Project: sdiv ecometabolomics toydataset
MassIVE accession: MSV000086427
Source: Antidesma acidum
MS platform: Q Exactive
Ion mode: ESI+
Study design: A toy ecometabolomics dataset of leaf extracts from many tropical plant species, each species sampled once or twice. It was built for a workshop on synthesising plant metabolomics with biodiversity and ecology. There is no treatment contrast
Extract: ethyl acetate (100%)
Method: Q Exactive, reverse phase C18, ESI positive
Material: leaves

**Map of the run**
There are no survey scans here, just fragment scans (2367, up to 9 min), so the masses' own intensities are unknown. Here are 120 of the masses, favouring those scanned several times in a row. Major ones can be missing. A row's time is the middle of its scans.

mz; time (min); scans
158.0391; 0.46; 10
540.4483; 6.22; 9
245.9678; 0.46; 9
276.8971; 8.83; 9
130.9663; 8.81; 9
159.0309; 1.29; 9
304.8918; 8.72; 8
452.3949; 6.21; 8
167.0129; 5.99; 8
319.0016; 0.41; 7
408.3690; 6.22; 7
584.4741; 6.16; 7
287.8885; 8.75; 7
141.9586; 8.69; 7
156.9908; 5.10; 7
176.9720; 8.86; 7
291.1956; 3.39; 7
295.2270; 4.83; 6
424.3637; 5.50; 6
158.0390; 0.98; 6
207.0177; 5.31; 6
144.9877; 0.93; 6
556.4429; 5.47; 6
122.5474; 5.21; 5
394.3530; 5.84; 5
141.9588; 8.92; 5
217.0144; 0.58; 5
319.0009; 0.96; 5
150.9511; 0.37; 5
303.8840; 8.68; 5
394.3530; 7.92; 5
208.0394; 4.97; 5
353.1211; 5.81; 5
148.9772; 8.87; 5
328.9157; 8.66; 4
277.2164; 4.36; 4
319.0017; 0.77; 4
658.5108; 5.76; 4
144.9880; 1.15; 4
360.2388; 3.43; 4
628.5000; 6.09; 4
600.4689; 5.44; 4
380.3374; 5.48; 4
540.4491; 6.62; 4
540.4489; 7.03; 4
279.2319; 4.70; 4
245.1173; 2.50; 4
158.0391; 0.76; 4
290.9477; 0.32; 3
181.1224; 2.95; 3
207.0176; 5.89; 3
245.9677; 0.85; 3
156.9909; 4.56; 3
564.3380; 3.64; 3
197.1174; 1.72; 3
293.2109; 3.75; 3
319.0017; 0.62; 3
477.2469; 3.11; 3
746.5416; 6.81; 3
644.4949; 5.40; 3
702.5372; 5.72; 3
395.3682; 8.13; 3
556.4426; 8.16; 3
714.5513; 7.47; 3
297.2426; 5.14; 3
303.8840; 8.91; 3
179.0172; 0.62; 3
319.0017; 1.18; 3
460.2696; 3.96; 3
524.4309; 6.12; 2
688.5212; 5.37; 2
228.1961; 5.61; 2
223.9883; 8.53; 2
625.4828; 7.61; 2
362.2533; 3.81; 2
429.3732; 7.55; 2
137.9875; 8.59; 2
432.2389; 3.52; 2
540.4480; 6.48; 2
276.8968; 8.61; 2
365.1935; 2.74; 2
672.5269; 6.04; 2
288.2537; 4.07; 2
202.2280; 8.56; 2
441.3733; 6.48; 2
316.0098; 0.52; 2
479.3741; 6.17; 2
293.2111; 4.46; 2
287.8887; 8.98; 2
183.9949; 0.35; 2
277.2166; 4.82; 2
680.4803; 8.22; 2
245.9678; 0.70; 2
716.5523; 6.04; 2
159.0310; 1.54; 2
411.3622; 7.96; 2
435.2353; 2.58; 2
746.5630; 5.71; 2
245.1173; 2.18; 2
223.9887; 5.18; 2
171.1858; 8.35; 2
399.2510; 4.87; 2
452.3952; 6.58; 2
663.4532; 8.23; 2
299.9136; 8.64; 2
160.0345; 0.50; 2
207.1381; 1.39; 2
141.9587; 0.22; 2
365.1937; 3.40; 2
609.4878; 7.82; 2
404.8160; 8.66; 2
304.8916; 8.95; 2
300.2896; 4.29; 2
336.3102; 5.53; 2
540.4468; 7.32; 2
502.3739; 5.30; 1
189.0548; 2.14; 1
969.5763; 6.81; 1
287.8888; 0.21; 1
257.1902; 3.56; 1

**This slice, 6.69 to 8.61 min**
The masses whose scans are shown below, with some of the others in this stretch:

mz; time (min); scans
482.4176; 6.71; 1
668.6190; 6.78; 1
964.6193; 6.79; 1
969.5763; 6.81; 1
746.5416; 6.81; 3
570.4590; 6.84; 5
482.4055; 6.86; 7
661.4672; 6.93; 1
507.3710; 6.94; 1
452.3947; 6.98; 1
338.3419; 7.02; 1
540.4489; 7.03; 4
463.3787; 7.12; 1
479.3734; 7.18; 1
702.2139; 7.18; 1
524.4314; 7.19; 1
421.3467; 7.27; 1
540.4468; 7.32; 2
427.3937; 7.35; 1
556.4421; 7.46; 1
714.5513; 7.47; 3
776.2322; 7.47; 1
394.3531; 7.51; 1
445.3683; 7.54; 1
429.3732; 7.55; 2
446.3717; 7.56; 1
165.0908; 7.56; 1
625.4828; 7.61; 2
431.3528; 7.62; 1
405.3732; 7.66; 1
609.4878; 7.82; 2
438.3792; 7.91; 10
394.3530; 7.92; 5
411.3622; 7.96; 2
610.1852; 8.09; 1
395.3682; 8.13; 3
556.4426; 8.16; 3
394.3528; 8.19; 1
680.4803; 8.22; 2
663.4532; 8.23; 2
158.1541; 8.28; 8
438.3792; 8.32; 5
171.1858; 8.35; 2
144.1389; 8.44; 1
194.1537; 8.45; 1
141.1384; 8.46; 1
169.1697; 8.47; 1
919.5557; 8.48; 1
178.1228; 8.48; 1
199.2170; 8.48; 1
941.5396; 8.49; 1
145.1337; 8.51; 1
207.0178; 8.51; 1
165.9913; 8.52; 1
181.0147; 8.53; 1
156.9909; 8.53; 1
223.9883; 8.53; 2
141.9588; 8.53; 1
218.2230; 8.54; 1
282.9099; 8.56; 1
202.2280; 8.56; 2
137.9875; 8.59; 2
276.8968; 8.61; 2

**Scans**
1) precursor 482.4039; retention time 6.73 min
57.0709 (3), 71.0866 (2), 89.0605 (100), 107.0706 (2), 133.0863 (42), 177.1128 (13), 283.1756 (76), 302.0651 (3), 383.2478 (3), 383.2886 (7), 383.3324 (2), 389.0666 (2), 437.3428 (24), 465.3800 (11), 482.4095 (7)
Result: C25H56NO7+; most likely C25H52O7 as [M+NH4]+. No structure assigned. Estimated probability 0.90. Likely class: Organooxygen compounds.
Candidates for C25H52O7 [M+NH4]+, with the chance of each: CCCCCCCCCCCCCOCCOCCOCCOCCOCCOCCO: 28%; CCCCCCCCCCCC(C)OCCOCCOCCOCCOCCOCCO (in silico): 6%; other: 66%
Peak formulas, by exact mass: 283.1756 C12H27O7+; 465.3800 C25H53O7+; 482.4095 precursor

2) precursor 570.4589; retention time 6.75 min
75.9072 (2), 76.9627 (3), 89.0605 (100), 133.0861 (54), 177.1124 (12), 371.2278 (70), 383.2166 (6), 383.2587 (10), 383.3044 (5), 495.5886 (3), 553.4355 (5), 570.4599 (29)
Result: C29H64NO9+; most likely C29H60O9 as [M+NH4]+. No structure assigned. Estimated probability 0.93. Likely class: Organooxygen compounds.
Candidates for C29H60O9 [M+NH4]+, with the chance of each: CCCCCCCCCCCC(C)OCCOCCOCCOCCOCCOCCOCCOCCO: 26%; CCCCCCCCCCCCCOCCOCCOCCOCCOCCOCCOCCOCCO: 14%; CCCCCCCCCCC(CC)OCCOCCOCCOCCOCCOCCOCCOCCO (in silico): 4%; CCCCCCC(CCCCCC)OCCOCCOCCOCCOCCOCCOCCOCCO (in silico): 3%; other: 53%
Peak formulas, by exact mass: 89.0605 C4H9O2+; 133.0861 C6H13O3+; 177.1124 C8H17O4+; 371.2278 C16H35O9+; 553.4355 C29H61O9+; 570.4599 precursor

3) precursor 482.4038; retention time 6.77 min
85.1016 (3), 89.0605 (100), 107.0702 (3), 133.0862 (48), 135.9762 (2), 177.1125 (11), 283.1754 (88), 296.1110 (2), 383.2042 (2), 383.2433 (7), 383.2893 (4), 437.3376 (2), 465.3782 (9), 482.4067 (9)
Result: C25H56NO7+; most likely C25H52O7 as [M+NH4]+. No structure assigned. Estimated probability 0.92. Likely class: Organooxygen compounds.
Candidates for C25H52O7 [M+NH4]+, with the chance of each: CCCCCCCCCCCCCOCCOCCOCCOCCOCCOCCO: 28%; CCCCCCCCCCCC(C)OCCOCCOCCOCCOCCOCCO (in silico): 6%; other: 66%
Peak formulas, by exact mass: 283.1754 C12H27O7+; 465.3782 C25H53O7+; 482.4067 precursor

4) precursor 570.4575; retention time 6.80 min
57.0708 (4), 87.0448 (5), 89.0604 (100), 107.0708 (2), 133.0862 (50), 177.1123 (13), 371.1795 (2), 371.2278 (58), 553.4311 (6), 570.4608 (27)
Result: C29H64NO9+; most likely C29H60O9 as [M+NH4]+. No structure assigned. Estimated probability 0.95. Likely class: Organooxygen compounds.
Candidates for C29H60O9 [M+NH4]+, with the chance of each: CCCCCCCCCCCC(C)OCCOCCOCCOCCOCCOCCOCCOCCO: 26%; CCCCCCCCCCCCCOCCOCCOCCOCCOCCOCCOCCOCCO: 14%; CCCCCCCCCCC(CC)OCCOCCOCCOCCOCCOCCOCCOCCO (in silico): 4%; CCCCCCC(CCCCCC)OCCOCCOCCOCCOCCOCCOCCOCCO (in silico): 3%; other: 53%
Peak formulas, by exact mass: 87.0448 C4H7O2+; 89.0604 C4H9O2+; 133.0862 C6H13O3+; 177.1123 C8H17O4+; 371.2278 C16H35O9+; 553.4311 C29H61O9+; 570.4608 precursor

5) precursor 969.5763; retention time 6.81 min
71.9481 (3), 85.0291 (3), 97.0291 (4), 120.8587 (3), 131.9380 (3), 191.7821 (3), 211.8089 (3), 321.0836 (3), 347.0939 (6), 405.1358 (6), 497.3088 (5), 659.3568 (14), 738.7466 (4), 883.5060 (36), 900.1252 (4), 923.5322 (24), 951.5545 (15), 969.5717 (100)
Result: Not annotated.

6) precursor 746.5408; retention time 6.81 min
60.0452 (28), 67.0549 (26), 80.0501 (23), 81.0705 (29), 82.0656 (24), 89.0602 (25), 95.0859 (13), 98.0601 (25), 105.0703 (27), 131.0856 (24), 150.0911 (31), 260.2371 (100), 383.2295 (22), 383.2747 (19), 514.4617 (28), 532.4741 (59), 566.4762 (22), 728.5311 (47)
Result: Ion C40H76NO11+; neutral C40H75NO11, RDBE 4; structure open.
Peak formulas, by exact mass: 60.0452 C2H6NO+; 67.0549 C5H7+; 80.0501 C5H6N+; 81.0705 C6H9+; 82.0656 C5H8N+; 95.0859 C7H11+; 98.0601 C5H8NO+; 105.0703 C8H9+; 131.0856 C10H11+; 150.0911 C9H12NO+; 260.2371 C18H30N+; 383.2295 C17H35O9+; 383.2747 C29H35+; 532.4741 C34H62NO3+; 728.5311 C40H74NO10+

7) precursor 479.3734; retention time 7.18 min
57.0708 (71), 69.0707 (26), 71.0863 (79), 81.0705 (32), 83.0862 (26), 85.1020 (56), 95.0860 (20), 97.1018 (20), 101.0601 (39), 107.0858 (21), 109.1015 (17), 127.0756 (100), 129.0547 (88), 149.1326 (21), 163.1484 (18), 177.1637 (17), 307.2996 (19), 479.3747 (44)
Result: Best ion formula, uncertain: C29H51O5+. Another ion of the same compound would help confirm this. Estimated probability 0.79.
Peak formulas, by exact mass: 57.0708 C4H9+; 69.0707 C5H9+; 71.0863 C5H11+; 81.0705 C6H9+; 83.0862 C6H11+; 85.1020 C6H13+; 95.0860 C7H11+; 97.1018 C7H13+; 101.0601 C5H9O2+; 107.0858 C8H11+; 109.1015 C8H13+; 127.0756 C7H11O2+; 129.0547 C6H9O3+; 149.1326 C11H17+; 163.1484 C12H19+; 177.1637 C13H21+; 307.2996 C21H39O+; 479.3747 precursor

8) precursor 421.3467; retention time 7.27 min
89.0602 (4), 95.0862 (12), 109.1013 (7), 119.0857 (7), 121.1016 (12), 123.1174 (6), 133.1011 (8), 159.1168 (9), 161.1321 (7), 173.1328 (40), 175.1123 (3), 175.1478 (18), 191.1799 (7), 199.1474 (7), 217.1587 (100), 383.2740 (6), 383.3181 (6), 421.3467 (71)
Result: The ion is C30H45O+. Estimated probability 0.98.
Peak formulas, by exact mass: 95.0862 C7H11+; 109.1013 C8H13+; 119.0857 C9H11+; 121.1016 C9H13+; 123.1174 C9H15+; 133.1011 C10H13+; 159.1168 C12H15+; 161.1321 C12H17+; 173.1328 C13H17+; 175.1478 C13H19+; 191.1799 C14H23+; 217.1587 C15H21O+; 421.3467 precursor

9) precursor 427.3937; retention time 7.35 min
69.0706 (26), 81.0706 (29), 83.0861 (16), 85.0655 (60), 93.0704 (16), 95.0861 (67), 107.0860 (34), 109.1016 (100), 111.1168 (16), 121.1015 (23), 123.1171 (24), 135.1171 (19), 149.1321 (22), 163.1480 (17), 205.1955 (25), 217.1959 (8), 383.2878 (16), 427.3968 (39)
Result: C30H51O+; most likely C30H50O as [M+H]+. No structure assigned. Estimated probability 0.94. Likely class: Prenol lipids.
Candidates for C30H50O [M+H]+, with the chance of each: Friedelin, CC1C(=O)CCC2C1(C)CCC1C2(C)CCC2(C)C3CC(C)(C)CCC3(C)CCC12C: 32%; Germanicol, CC1(C)C=C2C3CCC4C5(C)CCC(O)C(C)(C)C5CCC4(C)C3(C)CCC2(C)CC1: 8%; CC1C(=O)CCC2C1(C)CCC1(C)C3(C)CCC4(C)CCC(C)(C)CC4C3CCC21C: 5%; CC1CC(C)(C)CC2C1CCC1(C)C3CCC4(C)C(C)C(=O)CCC4C3(C)CCC21C: 3%; other: 52%
Peak formulas, by exact mass: 69.0706 C5H9+; 81.0706 C6H9+; 83.0861 C6H11+; 85.0655 C5H9O+; 93.0704 C7H9+; 95.0861 C7H11+; 107.0860 C8H11+; 109.1016 C8H13+; 111.1168 C8H15+; 121.1015 C9H13+; 123.1171 C9H15+; 135.1171 C10H15+; 149.1321 C11H17+; 163.1480 C12H19+; 205.1955 C15H25+; 217.1959 C16H25+; 427.3968 precursor

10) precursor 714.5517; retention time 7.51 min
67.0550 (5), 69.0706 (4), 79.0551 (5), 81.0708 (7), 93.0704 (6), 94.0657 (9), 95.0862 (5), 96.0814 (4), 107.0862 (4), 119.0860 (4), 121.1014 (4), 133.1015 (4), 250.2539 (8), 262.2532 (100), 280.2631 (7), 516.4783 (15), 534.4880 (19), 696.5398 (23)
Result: Tentatively the lipid HexCer 34:2;O3 (C40H75NO9, [M+H]+). Estimated probability 0.62.
Peak formulas, by exact mass: 67.0550 C5H7+; 79.0551 C6H7+; 81.0708 C6H9+; 93.0704 C7H9+; 94.0657 C6H8N+; 95.0862 C7H11+; 121.1014 C9H13+; 250.2539 C17H32N+; 262.2532 C18H32N+; 280.2631 C18H34NO+; 516.4783 C34H62NO2+; 534.4880 C34H64NO3+; 696.5398 C40H74NO8+

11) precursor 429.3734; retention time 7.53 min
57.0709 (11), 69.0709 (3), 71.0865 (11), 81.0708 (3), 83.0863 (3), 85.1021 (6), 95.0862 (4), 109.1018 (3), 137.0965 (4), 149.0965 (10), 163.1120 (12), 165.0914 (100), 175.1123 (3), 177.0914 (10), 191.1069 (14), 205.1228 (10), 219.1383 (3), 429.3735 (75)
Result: The ion is C29H49O2+. Estimated probability 0.99. Likely class: Prenol lipids.
Peak formulas, by exact mass: 57.0709 C4H9+; 71.0865 C5H11+; 85.1021 C6H13+; 95.0862 C7H11+; 137.0965 C9H13O+; 149.0965 C10H13O+; 163.1120 C11H15O+; 165.0914 C10H13O2+; 177.0914 C11H13O2+; 191.1069 C12H15O2+; 205.1228 C13H17O2+; 429.3735 precursor

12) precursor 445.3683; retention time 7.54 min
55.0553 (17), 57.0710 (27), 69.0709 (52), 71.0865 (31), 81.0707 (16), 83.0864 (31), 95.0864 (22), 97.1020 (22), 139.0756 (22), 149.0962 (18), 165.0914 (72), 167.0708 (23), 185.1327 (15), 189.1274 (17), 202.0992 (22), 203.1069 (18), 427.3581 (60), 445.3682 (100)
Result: The ion is C29H49O3+. Estimated probability 1.00. Likely class: Prenol lipids.
Peak formulas, by exact mass: 55.0553 C4H7+; 57.0710 C4H9+; 69.0709 C5H9+; 71.0865 C5H11+; 81.0707 C6H9+; 83.0864 C6H11+; 95.0864 C7H11+; 97.1020 C7H13+; 139.0756 C8H11O2+; 149.0962 C10H13O+; 165.0914 C10H13O2+; 167.0708 C9H11O3+; 185.1327 C14H17+; 189.1274 C13H17O+; 202.0992 C13H14O2+•; 203.1069 C13H15O2+; 427.3581 C29H47O2+; 445.3682 precursor

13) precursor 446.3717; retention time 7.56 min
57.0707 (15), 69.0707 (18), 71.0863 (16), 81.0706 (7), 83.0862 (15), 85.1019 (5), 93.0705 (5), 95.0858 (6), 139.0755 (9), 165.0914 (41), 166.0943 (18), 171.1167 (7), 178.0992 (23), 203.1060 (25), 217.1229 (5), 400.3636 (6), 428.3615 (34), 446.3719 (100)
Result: The ion is C29H49O3+. Estimated probability 0.93. Likely class: Prenol lipids. What was isolated is the M+1 isotope of that ion.

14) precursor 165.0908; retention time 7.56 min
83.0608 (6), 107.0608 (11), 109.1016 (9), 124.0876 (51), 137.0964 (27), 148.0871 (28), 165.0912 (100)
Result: The ion is C10H13O2+. Possibly formed in the source.

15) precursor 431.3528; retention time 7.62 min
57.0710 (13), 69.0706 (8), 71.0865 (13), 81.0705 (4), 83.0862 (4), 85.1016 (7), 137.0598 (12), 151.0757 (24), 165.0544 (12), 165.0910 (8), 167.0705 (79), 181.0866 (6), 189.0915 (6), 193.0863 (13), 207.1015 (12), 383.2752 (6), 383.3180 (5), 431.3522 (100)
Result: The ion is C28H47O3+. Estimated probability 0.99.
Peak formulas, by exact mass: 57.0710 C4H9+; 69.0706 C5H9+; 71.0865 C5H11+; 81.0705 C6H9+; 83.0862 C6H11+; 85.1016 C6H13+; 137.0598 C8H9O2+; 151.0757 C9H11O2+; 165.0544 C9H9O3+; 165.0910 C10H13O2+; 167.0705 C9H11O3+; 181.0866 C10H13O3+; 189.0915 C12H13O2+; 193.0863 C11H13O3+; 207.1015 C12H15O3+; 431.3522 precursor

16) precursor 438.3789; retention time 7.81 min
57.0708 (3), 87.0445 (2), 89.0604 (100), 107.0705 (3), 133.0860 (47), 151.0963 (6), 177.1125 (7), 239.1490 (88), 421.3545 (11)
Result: C23H52NO6+; most likely C23H48O6 as [M+NH4]+. No structure assigned. Estimated probability 0.96. Likely class: Organooxygen compounds.
Peak formulas, by exact mass: 151.0963 C6H15O4+; 239.1490 C10H23O6+; 421.3545 C23H49O6+

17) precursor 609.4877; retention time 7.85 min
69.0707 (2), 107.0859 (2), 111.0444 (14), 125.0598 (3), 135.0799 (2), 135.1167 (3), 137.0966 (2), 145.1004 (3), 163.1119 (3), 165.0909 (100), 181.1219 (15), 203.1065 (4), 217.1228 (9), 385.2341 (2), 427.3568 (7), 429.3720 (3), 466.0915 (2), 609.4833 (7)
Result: The ion is C40H65O4+. Estimated probability 0.92.
Peak formulas, by exact mass: 111.0444 C6H7O2+; 165.0909 C10H13O2+; 181.1219 C11H17O2+; 217.1228 C14H17O2+; 427.3568 C29H47O2+; 609.4833 precursor

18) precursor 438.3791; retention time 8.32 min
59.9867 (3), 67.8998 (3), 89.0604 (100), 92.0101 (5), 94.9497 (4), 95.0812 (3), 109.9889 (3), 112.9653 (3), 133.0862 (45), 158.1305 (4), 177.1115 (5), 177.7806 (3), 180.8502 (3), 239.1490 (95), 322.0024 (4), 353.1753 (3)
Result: C23H52NO6+; most likely C23H48O6 as [M+NH4]+. No structure assigned. Estimated probability 0.88. Likely class: Organooxygen compounds.
Candidates for C23H48O6 [M+NH4]+, with the chance of each: 2-[2-[2-[2-(2-tridecoxyethoxy)ethoxy]ethoxy]ethoxy]ethanol, CCCCCCCCCCCCCOCCOCCOCCOCCOCCO: 13%; CCCCCCCCCCCC(C)OCCOCCOCCOCCOCCO (in silico): 8%; CCCCCCCC(CCCCC)OCCOCCOCCOCCOCCO: 3%; other: 76%
Peak formulas, by exact mass: 239.1490 C10H23O6+

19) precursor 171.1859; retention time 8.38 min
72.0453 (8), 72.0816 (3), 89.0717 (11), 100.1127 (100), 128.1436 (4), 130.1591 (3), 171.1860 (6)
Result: C10H23N2+; most likely C10H22N2 as [M+H]+. No structure assigned. Estimated probability 0.89.
Peak formulas, by exact mass: 100.1127 C6H14N+; 128.1436 C8H18N+; 171.1860 precursor

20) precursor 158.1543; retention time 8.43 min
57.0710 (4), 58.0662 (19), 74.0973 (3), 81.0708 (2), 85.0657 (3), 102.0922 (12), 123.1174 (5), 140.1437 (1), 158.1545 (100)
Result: Likely 2,2,6,6-Tetramethyl-4-piperidinol, CC1(C)CC(O)CC(C)(C)N1 (C9H19NO, [M+H]+). Estimated probability 0.77.
Candidates for C9H19NO [M+H]+, with the chance of each: 2,2,6,6-Tetramethyl-4-piperidinol, CC1(C)CC(O)CC(C)(C)N1: 77%; other: 23%
Peak formulas, by exact mass: 57.0710 C4H9+; 58.0662 C3H8N+; 74.0973 C4H12N+; 81.0708 C6H9+; 85.0657 C5H9O+; 102.0922 C5H12NO+; 123.1174 C9H15+; 158.1545 precursor

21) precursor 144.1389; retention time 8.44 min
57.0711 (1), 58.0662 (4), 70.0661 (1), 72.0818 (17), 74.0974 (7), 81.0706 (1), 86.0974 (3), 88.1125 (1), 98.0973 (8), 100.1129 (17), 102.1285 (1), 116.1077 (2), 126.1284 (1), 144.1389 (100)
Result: C8H18NO+; most likely C8H17NO as [M+H]+. No structure assigned. Estimated probability 0.92.
Candidates for C8H17NO [M+H]+, with the chance of each: 3-(diethylamino)butan-2-one, CCN(CC)C(C)C(C)=O: 26%; other: 74%
Peak formulas, by exact mass: 58.0662 C3H8N+; 70.0661 C4H8N+; 72.0818 C4H10N+; 74.0974 C4H12N+; 86.0974 C5H12N+; 98.0973 C6H12N+; 100.1129 C6H14N+; 102.1285 C6H16N+; 116.1077 C6H14NO+; 126.1284 C8H16N+; 144.1389 precursor

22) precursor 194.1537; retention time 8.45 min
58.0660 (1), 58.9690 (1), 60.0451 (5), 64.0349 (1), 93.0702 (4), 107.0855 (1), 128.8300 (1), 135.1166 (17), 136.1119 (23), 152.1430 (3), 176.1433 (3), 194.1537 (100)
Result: C12H20NO+; most likely C12H19NO as [M+H]+. No structure assigned. Estimated probability 0.84.
Candidates for C12H19NO [M+H]+, with the chance of each: N-(1-adamantyl)acetamide, CC(=O)NC12CC3CC(CC(C3)C1)C2: 6%; N-(4,7,7-trimethyl-3-bicyclo[4.1.0]hept-4-enyl)acetamide, CC(=O)NC1CC2C(C=C1C)C2(C)C: 4%; other: 90%
Peak formulas, by exact mass: 58.0660 C3H8N+; 60.0451 C2H6NO+; 93.0702 C7H9+; 107.0855 C8H11+; 135.1166 C10H15+; 136.1119 C9H14N+; 152.1430 C10H18N+; 176.1433 C12H18N+; 194.1537 precursor

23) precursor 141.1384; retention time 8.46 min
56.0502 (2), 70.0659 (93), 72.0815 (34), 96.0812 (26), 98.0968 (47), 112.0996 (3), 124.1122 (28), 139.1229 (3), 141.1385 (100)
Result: C8H17N2+; most likely C8H16N2 as [M+H]+. No structure assigned. Estimated probability 0.71.
Peak formulas, by exact mass: 70.0659 C4H8N+; 72.0815 C4H10N+; 96.0812 C6H10N+; 98.0968 C6H12N+; 124.1122 C8H14N+; 141.1385 precursor

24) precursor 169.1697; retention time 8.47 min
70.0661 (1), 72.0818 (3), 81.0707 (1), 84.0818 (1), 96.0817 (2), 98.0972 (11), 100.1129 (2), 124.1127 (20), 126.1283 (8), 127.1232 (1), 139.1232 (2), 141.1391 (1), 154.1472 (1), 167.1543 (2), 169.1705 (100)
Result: C10H21N2+; most likely C10H20N2 as [M+H]+. No structure assigned. Estimated probability 0.90.
Peak formulas, by exact mass: 70.0661 C4H8N+; 72.0818 C4H10N+; 81.0707 C6H9+; 84.0818 C5H10N+; 96.0817 C6H10N+; 98.0972 C6H12N+; 100.1129 C6H14N+; 124.1127 C8H14N+; 126.1283 C8H16N+; 139.1232 C8H15N2+; 169.1705 precursor

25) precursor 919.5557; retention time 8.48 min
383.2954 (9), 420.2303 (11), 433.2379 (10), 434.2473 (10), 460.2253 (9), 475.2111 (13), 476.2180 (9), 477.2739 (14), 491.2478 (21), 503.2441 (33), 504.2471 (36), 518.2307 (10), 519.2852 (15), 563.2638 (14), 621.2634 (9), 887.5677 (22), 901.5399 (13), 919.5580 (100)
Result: Best ion formula, uncertain: C55H75N4O8+. A better scan would help confirm this. Estimated probability 0.71.
Peak formulas, by exact mass: 383.2954 C26H39O2+; 420.2303 C25H30N3O3+; 460.2253 C27H30N3O4+; 476.2180 C27H30N3O5+; 518.2307 C29H32N3O6+; 563.2638 C33H39O8+; 621.2634 C37H37N2O7+; 919.5580 precursor

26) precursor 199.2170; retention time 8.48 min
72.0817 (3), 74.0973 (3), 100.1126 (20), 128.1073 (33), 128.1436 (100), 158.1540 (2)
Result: The ion is C12H27N2+. Estimated probability 0.99. Likely class: Organonitrogen compounds.
Peak formulas, by exact mass: 100.1126 C6H14N+; 128.1436 C8H18N+

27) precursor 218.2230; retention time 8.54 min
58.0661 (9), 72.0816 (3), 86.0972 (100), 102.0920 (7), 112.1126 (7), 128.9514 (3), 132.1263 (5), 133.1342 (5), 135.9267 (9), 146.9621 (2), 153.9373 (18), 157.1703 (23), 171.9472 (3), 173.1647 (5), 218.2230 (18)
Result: C11H28N3O+; most likely C11H27N3O as [M+H]+. No structure assigned. Estimated probability 0.90. Likely class: Organonitrogen compounds.
Peak formulas, by exact mass: 58.0661 C3H8N+; 86.0972 C5H12N+; 102.0920 C5H12NO+; 112.1126 C7H14N+; 133.1342 C6H17N2O+; 157.1703 C9H21N2+; 173.1647 C9H21N2O+; 218.2230 precursor

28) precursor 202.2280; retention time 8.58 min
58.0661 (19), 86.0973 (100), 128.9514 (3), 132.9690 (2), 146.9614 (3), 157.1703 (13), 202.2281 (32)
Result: Best ion formula, uncertain: C11H28N3+. This spectrum alone may not be enough to confirm it. Estimated probability 0.84.
Candidates for C11H27N3 [M+H]+, with the chance of each: 2,6,10-Trimethyl-2,6,10-triazaundecane, CN(C)CCCN(C)CCCN(C)C: 44%; other: 56%
Peak formulas, by exact mass: 58.0661 C3H8N+; 86.0973 C5H12N+; 157.1703 C9H21N2+; 202.2281 precursor

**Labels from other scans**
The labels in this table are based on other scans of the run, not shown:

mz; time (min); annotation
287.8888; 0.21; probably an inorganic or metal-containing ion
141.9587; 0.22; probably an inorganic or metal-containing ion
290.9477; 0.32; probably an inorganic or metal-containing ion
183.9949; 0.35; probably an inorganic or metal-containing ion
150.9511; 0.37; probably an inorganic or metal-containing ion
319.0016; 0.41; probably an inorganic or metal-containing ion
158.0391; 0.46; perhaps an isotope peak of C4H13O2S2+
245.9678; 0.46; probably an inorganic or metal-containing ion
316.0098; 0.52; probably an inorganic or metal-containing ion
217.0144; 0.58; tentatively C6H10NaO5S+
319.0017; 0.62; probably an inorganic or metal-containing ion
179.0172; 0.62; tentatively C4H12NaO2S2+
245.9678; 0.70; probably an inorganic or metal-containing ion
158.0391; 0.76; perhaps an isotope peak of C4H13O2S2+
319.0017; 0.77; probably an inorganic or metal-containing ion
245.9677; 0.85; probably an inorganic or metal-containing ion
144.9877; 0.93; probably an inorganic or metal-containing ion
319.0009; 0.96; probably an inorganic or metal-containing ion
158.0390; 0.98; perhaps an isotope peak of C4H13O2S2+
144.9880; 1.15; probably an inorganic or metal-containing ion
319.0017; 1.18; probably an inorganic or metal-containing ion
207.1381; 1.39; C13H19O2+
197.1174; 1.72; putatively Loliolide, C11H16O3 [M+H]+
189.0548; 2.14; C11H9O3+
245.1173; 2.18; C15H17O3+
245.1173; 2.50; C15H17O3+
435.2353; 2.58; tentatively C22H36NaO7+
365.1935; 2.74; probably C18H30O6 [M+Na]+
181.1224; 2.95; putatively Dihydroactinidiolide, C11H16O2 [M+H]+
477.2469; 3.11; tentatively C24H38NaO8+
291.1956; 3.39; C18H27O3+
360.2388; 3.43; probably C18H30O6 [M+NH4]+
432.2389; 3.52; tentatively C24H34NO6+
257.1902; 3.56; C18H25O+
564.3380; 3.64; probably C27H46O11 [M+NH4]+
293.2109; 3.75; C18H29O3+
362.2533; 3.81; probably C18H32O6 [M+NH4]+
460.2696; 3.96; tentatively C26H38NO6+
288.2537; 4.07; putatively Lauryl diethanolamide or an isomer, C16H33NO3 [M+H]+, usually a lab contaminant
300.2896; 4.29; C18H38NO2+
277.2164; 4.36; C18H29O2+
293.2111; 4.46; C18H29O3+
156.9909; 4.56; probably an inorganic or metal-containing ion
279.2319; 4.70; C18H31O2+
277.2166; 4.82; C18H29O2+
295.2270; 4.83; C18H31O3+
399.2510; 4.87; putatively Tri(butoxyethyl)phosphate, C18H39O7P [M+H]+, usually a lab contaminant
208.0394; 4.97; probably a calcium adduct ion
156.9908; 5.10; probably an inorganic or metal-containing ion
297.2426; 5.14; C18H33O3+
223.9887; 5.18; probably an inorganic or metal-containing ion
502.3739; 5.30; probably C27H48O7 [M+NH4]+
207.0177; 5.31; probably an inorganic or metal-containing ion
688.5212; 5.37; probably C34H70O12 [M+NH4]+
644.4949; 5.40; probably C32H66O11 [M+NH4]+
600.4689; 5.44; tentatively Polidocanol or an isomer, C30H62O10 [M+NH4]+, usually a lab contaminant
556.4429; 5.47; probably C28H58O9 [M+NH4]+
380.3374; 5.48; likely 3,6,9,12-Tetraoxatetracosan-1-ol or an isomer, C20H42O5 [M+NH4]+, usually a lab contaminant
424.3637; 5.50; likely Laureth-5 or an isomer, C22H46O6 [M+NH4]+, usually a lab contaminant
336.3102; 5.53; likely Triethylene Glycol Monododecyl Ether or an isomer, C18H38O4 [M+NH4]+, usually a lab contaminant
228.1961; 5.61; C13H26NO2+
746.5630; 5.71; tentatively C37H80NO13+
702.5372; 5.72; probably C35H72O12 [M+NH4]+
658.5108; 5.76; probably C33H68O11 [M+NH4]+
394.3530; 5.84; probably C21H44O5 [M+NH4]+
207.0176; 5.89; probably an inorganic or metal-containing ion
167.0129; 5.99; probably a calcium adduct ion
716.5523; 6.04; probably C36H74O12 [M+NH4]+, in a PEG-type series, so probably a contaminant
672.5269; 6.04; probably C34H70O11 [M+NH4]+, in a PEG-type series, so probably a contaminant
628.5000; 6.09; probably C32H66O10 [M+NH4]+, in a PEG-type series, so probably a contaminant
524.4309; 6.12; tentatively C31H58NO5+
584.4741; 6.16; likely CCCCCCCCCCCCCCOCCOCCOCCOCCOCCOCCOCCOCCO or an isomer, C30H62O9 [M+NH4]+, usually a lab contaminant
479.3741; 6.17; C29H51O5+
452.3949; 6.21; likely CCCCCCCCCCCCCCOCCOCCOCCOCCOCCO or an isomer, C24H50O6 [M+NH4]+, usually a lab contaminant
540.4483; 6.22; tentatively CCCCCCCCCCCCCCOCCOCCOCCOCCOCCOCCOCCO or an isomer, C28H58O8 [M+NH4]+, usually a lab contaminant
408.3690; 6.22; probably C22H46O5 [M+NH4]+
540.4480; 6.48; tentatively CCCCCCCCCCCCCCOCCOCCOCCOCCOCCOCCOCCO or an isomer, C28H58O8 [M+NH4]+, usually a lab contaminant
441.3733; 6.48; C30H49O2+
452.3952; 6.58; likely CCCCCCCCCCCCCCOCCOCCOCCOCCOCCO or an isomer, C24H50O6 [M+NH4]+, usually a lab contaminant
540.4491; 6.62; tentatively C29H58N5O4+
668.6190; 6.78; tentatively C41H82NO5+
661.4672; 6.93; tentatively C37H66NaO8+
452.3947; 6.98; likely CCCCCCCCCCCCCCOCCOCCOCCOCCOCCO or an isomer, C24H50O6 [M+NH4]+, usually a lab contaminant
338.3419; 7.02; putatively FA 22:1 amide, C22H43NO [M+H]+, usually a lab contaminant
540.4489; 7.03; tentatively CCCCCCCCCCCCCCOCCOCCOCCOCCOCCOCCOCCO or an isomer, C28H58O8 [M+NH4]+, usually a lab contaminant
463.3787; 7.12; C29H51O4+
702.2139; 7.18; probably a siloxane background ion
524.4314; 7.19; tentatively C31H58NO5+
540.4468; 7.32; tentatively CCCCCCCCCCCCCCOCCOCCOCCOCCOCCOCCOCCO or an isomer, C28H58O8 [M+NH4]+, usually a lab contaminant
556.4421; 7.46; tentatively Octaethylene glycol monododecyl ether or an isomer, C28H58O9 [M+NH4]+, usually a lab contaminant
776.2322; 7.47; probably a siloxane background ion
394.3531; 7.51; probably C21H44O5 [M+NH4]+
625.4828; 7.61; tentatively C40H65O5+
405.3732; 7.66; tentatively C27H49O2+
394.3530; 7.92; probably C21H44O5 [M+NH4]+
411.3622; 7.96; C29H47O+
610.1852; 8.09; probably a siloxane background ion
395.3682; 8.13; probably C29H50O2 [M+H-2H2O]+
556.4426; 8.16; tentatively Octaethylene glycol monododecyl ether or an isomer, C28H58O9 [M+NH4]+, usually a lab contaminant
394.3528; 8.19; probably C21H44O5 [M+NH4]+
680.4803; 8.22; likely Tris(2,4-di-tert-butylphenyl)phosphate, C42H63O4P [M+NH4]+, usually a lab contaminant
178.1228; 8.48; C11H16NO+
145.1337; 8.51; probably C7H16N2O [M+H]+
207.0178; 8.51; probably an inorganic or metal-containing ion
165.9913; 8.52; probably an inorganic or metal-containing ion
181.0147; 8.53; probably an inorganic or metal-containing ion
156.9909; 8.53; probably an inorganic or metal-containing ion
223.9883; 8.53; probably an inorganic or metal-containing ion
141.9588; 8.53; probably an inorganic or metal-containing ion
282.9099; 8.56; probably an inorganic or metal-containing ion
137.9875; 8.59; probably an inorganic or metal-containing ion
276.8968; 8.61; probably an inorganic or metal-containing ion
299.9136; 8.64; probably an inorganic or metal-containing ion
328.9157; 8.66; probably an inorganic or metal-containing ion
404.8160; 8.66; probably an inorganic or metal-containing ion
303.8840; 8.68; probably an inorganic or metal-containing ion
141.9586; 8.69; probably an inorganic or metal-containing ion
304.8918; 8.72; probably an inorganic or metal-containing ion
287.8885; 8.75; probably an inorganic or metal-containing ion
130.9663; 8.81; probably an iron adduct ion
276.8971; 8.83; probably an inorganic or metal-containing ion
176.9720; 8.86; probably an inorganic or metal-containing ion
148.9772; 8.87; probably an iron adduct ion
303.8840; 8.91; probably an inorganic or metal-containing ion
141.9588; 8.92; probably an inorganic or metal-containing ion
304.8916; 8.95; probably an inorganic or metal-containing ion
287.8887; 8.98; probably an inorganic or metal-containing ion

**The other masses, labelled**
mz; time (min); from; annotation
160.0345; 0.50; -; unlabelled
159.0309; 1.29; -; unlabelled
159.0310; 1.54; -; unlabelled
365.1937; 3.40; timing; probably [M+Na]+ of the molecule that gives 360.2388 (C18H30O6)
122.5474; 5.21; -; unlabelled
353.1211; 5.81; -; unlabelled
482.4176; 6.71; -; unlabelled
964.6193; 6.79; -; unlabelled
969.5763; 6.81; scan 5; unlabelled
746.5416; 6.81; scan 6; C40H76NO11+
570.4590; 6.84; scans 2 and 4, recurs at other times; probably C29H60O9 [M+NH4]+ (perhaps background, or a peak's tail)
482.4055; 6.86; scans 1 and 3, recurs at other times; probably C25H52O7 [M+NH4]+ (perhaps background, or a peak's tail)
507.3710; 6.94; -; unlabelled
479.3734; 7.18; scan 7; tentatively C29H51O5+
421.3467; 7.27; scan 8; C30H45O+
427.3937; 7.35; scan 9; probably C30H50O [M+H]+
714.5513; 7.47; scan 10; tentatively HexCer 34:2;O3, C40H75NO9 [M+H]+
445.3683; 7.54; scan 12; C29H49O3+
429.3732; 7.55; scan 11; C29H49O2+
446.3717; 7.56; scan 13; perhaps an isotope peak of C29H49O3+
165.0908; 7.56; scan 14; probably C10H13O2+
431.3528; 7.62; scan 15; C28H47O3+
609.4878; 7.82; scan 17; C40H65O4+
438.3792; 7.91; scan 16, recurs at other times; probably C23H48O6 [M+NH4]+ (perhaps background, or a peak's tail)
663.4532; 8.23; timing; probably [M+H]+ of the molecule that gives 680.4803 (likely Tris(2,4-di-tert-butylphenyl)phosphate), usually a lab contaminant
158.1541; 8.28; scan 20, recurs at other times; likely 2,2,6,6-Tetramethyl-4-piperidinol, C9H19NO [M+H]+, usually a lab contaminant (perhaps background, or a peak's tail)
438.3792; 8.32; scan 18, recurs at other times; probably C23H48O6 [M+NH4]+ (perhaps background, or a peak's tail)
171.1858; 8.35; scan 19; probably C10H22N2 [M+H]+
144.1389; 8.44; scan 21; probably C8H17NO [M+H]+
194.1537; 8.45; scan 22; probably C12H19NO [M+H]+
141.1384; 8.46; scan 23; probably C8H16N2 [M+H]+
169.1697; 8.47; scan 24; probably C10H20N2 [M+H]+
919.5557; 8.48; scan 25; tentatively C55H75N4O8+
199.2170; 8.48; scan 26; C12H27N2+
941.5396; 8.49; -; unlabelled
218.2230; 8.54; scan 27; probably C11H27N3O [M+H]+
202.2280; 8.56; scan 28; tentatively C11H28N3+

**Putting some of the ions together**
- At 3.43 min, 2 masses probably come from one molecule, C18H30O6: 360.2388 [M+NH4]+ and 365.1937 [M+Na]+.
- At 8.22 min, 2 masses probably come from one molecule, likely Tris(2,4-di-tert-butylphenyl)phosphate (C42H63O4P), usually a lab contaminant: 680.4803 [M+NH4]+ and 663.4532 [M+H]+.